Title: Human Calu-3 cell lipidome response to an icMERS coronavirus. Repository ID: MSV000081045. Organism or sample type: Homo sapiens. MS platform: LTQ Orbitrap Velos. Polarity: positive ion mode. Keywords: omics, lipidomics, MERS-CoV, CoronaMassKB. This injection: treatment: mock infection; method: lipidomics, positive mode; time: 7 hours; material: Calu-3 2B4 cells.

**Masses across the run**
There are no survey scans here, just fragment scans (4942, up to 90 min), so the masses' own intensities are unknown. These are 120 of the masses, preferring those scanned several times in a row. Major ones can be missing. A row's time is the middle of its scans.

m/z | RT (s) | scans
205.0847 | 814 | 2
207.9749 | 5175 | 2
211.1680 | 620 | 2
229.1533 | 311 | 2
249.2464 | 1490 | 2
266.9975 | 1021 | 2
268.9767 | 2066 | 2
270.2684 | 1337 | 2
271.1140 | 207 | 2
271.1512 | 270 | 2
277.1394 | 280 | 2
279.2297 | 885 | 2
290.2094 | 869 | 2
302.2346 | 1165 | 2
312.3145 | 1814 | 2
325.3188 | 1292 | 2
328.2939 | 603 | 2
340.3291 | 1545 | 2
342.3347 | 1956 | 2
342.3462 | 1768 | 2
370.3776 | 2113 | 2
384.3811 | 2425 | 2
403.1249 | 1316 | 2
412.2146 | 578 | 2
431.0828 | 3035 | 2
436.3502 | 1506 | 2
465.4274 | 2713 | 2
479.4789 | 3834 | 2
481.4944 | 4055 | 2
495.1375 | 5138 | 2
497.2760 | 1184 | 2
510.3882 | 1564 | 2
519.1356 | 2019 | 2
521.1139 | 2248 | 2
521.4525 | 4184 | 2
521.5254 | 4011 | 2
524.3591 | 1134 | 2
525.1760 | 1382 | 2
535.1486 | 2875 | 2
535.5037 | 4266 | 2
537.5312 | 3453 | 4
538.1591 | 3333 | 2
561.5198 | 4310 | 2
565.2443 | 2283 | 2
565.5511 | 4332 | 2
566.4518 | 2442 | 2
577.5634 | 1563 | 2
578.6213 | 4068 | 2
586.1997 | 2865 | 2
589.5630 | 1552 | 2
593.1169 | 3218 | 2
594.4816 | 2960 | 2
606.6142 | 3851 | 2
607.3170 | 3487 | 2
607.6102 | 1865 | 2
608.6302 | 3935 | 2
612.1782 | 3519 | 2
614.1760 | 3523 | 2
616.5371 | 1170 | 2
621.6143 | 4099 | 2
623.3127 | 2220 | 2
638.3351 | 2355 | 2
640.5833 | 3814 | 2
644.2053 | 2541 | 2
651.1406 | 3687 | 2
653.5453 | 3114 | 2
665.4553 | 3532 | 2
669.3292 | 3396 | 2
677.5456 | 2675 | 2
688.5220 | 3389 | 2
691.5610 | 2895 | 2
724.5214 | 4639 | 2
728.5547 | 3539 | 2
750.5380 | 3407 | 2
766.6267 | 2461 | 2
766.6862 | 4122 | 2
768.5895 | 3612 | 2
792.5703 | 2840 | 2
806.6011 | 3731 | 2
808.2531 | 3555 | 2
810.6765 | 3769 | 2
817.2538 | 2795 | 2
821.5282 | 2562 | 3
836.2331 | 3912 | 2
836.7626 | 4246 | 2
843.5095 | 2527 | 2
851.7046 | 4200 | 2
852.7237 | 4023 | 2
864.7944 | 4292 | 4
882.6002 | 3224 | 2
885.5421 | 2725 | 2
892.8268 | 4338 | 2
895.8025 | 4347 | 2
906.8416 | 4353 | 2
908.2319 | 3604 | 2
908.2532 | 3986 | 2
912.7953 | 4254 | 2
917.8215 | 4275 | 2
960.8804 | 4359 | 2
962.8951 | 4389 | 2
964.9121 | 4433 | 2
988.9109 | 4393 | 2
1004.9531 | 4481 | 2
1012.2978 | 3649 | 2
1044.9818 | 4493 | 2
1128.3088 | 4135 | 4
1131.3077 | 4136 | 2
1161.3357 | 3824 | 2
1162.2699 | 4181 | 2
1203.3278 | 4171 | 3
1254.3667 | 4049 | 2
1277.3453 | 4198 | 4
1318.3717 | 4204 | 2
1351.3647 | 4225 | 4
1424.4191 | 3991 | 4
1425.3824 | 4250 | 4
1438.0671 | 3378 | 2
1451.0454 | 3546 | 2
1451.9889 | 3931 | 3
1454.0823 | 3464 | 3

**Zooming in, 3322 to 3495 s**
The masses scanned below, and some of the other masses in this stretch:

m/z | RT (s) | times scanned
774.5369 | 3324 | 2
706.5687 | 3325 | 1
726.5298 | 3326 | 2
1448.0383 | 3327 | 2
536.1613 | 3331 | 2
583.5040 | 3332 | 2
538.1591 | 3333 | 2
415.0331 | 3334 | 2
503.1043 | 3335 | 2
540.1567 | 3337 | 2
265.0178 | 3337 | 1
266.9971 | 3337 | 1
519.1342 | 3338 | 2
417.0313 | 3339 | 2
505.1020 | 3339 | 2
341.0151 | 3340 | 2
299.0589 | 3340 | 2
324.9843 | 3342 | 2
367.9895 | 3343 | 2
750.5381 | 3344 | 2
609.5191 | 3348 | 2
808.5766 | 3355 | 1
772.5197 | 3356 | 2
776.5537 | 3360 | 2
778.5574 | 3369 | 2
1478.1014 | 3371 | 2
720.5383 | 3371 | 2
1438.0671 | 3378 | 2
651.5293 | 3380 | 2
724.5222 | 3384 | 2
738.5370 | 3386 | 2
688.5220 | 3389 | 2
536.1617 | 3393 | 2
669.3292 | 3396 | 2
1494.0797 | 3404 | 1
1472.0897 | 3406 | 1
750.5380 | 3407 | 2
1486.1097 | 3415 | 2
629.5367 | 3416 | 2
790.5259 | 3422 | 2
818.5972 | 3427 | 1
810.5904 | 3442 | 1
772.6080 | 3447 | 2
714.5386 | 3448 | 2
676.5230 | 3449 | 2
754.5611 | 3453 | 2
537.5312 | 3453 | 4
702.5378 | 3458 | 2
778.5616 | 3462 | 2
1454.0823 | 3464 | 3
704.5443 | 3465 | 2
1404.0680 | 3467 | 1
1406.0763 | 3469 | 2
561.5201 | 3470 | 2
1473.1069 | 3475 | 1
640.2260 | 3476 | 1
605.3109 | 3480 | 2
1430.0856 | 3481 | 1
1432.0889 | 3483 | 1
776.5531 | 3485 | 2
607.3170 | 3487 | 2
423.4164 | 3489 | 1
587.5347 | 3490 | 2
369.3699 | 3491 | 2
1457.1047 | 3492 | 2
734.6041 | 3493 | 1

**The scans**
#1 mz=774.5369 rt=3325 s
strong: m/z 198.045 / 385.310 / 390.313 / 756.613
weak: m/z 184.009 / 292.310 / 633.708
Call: Ion formula probably C45H77NO7P+. Confidence 0.89. Class: Glycerophospholipids. This scan alone may not settle the call.

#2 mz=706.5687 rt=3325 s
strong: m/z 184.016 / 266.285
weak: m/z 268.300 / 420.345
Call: A weak lead: PC O-31:0, C39H80NO7P, [M+H]+. This scan alone may not settle the call. Confidence 0.67.

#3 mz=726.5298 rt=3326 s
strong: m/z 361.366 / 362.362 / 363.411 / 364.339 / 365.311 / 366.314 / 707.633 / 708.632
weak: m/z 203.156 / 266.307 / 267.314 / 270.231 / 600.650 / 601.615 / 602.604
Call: Composition C41H75NO7P+; not identified further. The selected precursor is its M+2 isotope peak.

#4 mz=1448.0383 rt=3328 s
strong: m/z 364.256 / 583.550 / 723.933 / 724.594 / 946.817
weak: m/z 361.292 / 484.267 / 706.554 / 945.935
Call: Ion formula probably C82H149N2O14P2+. Another ion of the same compound would help confirm this. Much of the strong signal is not assigned to this ion.

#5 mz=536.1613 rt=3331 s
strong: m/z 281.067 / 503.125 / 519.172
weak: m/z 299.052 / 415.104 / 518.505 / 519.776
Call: Likely siloxane background ion. This scan alone may not settle the call. Confidence 0.93.

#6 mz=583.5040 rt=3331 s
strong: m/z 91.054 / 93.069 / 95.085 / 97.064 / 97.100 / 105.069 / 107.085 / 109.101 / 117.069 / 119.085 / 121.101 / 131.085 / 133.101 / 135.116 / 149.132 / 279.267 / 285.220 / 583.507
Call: Peaks explained: 279.267 C19H35O+, 121.101 C9H13+, 107.085 C8H11+, 97.064 C6H9O+, 95.085 C7H11+, 93.069 C7H9+. Ion formula probably C39H67O3+. Confidence 0.51.

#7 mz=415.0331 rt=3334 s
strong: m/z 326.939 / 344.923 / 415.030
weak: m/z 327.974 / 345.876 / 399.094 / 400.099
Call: Likely inorganic or metal-containing ion. Confidence 0.80.

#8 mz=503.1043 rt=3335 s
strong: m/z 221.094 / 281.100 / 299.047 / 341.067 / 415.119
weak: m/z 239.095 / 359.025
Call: Likely siloxane background ion. This scan alone may not settle the call. Confidence 0.93.

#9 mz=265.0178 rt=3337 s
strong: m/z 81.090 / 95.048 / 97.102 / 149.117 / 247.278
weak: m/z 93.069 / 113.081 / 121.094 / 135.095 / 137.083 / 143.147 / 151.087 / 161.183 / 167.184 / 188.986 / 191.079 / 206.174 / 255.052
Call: Likely inorganic or metal-containing ion. This scan alone may not settle the call. Confidence 0.78.

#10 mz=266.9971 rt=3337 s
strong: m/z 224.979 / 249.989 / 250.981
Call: Likely inorganic or metal-containing ion. Confidence 0.80.

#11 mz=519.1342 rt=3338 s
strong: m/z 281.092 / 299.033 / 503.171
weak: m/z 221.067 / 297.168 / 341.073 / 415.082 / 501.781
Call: Likely siloxane background ion. This scan alone may not settle the call. Confidence 0.93.

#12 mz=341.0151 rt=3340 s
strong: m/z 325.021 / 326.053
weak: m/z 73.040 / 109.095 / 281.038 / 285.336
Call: Ion formula probably C12H10N2O8P+.

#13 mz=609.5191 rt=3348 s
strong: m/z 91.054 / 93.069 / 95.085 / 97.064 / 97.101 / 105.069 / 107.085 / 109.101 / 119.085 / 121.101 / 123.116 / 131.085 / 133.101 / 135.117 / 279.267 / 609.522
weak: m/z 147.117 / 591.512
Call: Formula only (level 4): C41H68O3, [M+H]+.

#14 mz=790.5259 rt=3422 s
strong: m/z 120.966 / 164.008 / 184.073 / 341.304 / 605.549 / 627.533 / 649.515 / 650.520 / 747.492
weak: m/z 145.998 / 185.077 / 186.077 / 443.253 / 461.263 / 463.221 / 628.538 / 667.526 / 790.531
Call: A weak lead: PE 38:4, C43H78NO8P, [M+Na]+. Confidence 0.51.

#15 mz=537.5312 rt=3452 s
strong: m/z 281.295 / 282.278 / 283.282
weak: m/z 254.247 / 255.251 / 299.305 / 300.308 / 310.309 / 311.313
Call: Assigned ions: 299.305 C18H39N2O+, 282.278 C18H36NO+, 281.295 C18H37N2+. [M+H]+ of C34H68N2O2; a weak lead is N-[2-(hexadecanoylamino)ethyl]hexadecanamide, CCCCCCCCCCCCCCCC(=O)NCCNC(=O)CCCCCCCCCCCCCCC or something close to it. Confidence 0.67. Class: Fatty Acyls.

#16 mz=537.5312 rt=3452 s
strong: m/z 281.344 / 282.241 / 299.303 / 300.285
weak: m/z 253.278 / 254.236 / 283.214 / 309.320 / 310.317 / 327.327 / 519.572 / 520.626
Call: Composition C34H69N2O2+; not identified further. This scan alone may not settle the call. Much of the strong signal is not assigned to this ion.

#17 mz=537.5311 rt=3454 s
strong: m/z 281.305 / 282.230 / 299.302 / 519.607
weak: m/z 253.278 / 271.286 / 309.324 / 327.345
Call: Ion formula probably C34H69N2O2+. This scan alone may not settle the call.

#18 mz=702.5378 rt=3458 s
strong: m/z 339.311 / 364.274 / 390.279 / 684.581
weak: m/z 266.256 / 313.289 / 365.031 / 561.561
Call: Ion formula probably C39H77NO7P+. Confidence 0.81. Class: Glycerophospholipids. This scan alone may not settle the call.

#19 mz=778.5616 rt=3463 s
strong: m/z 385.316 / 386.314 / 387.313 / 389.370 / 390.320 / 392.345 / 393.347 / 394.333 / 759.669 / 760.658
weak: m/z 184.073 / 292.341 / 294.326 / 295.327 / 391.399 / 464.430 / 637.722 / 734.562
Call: Ion formula probably C45H79NO7P+. The selected precursor is its M+2 isotope peak.

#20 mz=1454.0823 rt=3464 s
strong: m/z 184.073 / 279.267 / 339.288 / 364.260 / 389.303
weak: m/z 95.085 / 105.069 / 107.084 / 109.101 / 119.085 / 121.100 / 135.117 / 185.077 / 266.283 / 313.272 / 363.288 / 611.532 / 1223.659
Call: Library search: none. No formula scored well. Small ions: 135.117 C10H15+, 121.100 C9H13+.

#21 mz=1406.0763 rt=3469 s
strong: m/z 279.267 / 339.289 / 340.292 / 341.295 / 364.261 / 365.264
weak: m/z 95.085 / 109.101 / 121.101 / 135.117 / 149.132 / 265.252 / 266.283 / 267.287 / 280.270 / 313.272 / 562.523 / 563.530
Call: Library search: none. No formula scored well. Small ions: 135.117 C10H15+, 121.101 C9H13+, 95.085 C7H11+.

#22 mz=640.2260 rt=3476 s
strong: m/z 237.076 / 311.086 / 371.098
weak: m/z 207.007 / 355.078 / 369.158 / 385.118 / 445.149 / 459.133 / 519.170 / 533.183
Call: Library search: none. Ranked ion formulas (unconfirmed): C35H34N3O9+, score 0.09.

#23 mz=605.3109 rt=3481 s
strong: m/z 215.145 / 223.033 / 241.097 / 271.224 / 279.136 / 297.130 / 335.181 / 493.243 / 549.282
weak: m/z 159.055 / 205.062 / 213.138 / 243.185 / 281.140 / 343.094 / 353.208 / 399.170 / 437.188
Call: Composition C33H51O6P2+; not identified further. This scan alone may not settle the call. Much of the strong signal is not assigned to this ion.

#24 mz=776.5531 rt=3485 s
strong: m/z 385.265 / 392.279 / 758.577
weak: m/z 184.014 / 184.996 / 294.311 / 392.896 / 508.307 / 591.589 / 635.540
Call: Ion formula probably C45H79NO7P+. This scan alone may not settle the call. Confidence 0.76.

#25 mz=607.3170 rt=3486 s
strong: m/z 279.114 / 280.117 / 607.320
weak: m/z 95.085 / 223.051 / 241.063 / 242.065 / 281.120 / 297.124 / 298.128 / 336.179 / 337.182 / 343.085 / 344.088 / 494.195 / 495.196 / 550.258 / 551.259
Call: Ion formula probably C33H51O6P2+. The selected precursor is its M+2 isotope peak.

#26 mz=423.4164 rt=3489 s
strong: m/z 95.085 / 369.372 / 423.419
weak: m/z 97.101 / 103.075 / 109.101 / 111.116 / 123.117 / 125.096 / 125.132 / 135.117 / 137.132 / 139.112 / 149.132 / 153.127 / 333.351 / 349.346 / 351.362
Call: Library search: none. Ranked ion formulas (unconfirmed): C28H55O2+, score 0.89. Under C28H55O2+: peaks explained: 369.372 C24H49O2+, 95.085 C7H11+.

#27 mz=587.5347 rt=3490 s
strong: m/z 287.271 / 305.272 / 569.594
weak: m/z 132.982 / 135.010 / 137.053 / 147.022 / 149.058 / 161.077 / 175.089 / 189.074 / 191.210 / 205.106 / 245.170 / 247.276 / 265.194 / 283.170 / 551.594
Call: Ion formula probably C39H71O3+. This scan alone may not settle the call. Much of the strong signal is not assigned to this ion.

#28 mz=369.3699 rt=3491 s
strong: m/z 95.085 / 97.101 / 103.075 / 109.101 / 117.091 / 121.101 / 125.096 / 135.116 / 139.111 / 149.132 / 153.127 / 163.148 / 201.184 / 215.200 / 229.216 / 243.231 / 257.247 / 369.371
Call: Assigned product ions: 149.132 C11H17+, 139.111 C9H15O+, 135.116 C10H15+, 117.091 C6H13O2+, 103.075 C5H11O2+, 97.101 C7H13+. Ion formula probably C24H49O2+. Confidence 0.89. Class: Fatty Acyls.

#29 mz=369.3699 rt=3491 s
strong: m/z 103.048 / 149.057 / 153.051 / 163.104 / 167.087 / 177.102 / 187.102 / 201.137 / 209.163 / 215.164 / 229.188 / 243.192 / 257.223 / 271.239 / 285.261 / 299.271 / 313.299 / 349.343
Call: Ion formula probably C24H49O2+. Much of the strong signal is not assigned to this ion.

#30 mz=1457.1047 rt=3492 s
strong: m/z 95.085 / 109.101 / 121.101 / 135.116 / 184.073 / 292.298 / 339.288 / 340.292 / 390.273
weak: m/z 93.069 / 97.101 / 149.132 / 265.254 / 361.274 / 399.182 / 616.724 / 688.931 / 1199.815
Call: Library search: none. No formula scored well. Small ions: 135.116 C10H15+, 121.101 C9H13+, 109.101 C8H13+, 97.101 C7H13+, 95.085 C7H11+.

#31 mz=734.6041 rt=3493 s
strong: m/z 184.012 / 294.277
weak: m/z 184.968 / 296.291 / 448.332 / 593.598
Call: Ion formula probably C41H85NO7P+. This scan alone may not settle the call. Confidence 0.70.

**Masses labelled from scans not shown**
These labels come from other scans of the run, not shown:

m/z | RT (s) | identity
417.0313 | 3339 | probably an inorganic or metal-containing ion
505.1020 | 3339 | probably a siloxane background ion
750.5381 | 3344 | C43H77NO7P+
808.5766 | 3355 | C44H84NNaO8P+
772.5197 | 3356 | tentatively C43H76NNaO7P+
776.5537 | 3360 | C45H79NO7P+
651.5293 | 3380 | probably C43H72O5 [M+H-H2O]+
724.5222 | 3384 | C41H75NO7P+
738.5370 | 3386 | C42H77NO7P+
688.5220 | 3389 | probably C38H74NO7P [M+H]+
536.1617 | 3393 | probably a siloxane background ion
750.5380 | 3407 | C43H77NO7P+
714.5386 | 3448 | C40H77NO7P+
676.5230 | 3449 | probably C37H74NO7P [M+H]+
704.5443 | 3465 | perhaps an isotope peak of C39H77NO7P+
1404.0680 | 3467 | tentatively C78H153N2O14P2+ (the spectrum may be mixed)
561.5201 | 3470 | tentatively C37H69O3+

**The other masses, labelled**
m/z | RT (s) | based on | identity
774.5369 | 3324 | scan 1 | tentatively C45H77NO7P+
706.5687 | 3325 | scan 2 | tentatively PC O-31:0, C39H80NO7P [M+H]+
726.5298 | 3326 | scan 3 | perhaps an isotope peak of C41H75NO7P+
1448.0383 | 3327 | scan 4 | tentatively C82H149N2O14P2+ (the spectrum may be mixed)
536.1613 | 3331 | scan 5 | probably a siloxane background ion
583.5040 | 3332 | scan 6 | tentatively C39H67O3+
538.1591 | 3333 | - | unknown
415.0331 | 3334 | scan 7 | probably an inorganic or metal-containing ion
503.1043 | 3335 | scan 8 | probably a siloxane background ion
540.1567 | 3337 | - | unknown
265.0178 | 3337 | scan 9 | probably an inorganic or metal-containing ion
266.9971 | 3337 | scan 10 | probably an inorganic or metal-containing ion
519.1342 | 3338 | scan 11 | probably a siloxane background ion
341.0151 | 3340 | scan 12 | tentatively C12H10N2O8P+
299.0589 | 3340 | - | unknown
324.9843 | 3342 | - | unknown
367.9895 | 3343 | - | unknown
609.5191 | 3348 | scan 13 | probably C41H68O3 [M+H]+
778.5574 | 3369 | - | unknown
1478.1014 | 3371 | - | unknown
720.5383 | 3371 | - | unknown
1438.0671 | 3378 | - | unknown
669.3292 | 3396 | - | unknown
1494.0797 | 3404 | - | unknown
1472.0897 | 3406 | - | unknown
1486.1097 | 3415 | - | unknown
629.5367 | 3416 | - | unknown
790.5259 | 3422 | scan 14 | tentatively PE 38:4, C43H78NO8P [M+Na]+
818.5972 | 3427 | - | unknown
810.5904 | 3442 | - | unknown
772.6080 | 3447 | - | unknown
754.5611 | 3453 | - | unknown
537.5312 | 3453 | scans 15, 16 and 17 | tentatively N-[2-(hexadecanoylamino)ethyl]hexadecanamide or an isomer, C34H68N2O2 [M+H]+, usually a lab contaminant
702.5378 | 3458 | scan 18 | tentatively C39H77NO7P+
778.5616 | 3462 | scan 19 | perhaps an isotope peak of C45H79NO7P+
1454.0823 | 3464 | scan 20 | unknown
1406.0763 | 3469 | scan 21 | unknown
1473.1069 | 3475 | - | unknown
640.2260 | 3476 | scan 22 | unknown
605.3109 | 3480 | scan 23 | probably C33H51O6P2+ (the spectrum may be mixed)
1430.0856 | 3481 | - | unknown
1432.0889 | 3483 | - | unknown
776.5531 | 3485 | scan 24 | tentatively C45H79NO7P+
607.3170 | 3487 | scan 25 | perhaps an isotope peak of C33H51O6P2+
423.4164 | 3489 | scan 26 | unknown
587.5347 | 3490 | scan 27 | tentatively C39H71O3+ (the spectrum may be mixed)
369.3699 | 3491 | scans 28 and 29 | tentatively C24H49O2+
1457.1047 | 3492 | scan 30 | unknown
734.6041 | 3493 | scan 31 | tentatively C41H85NO7P+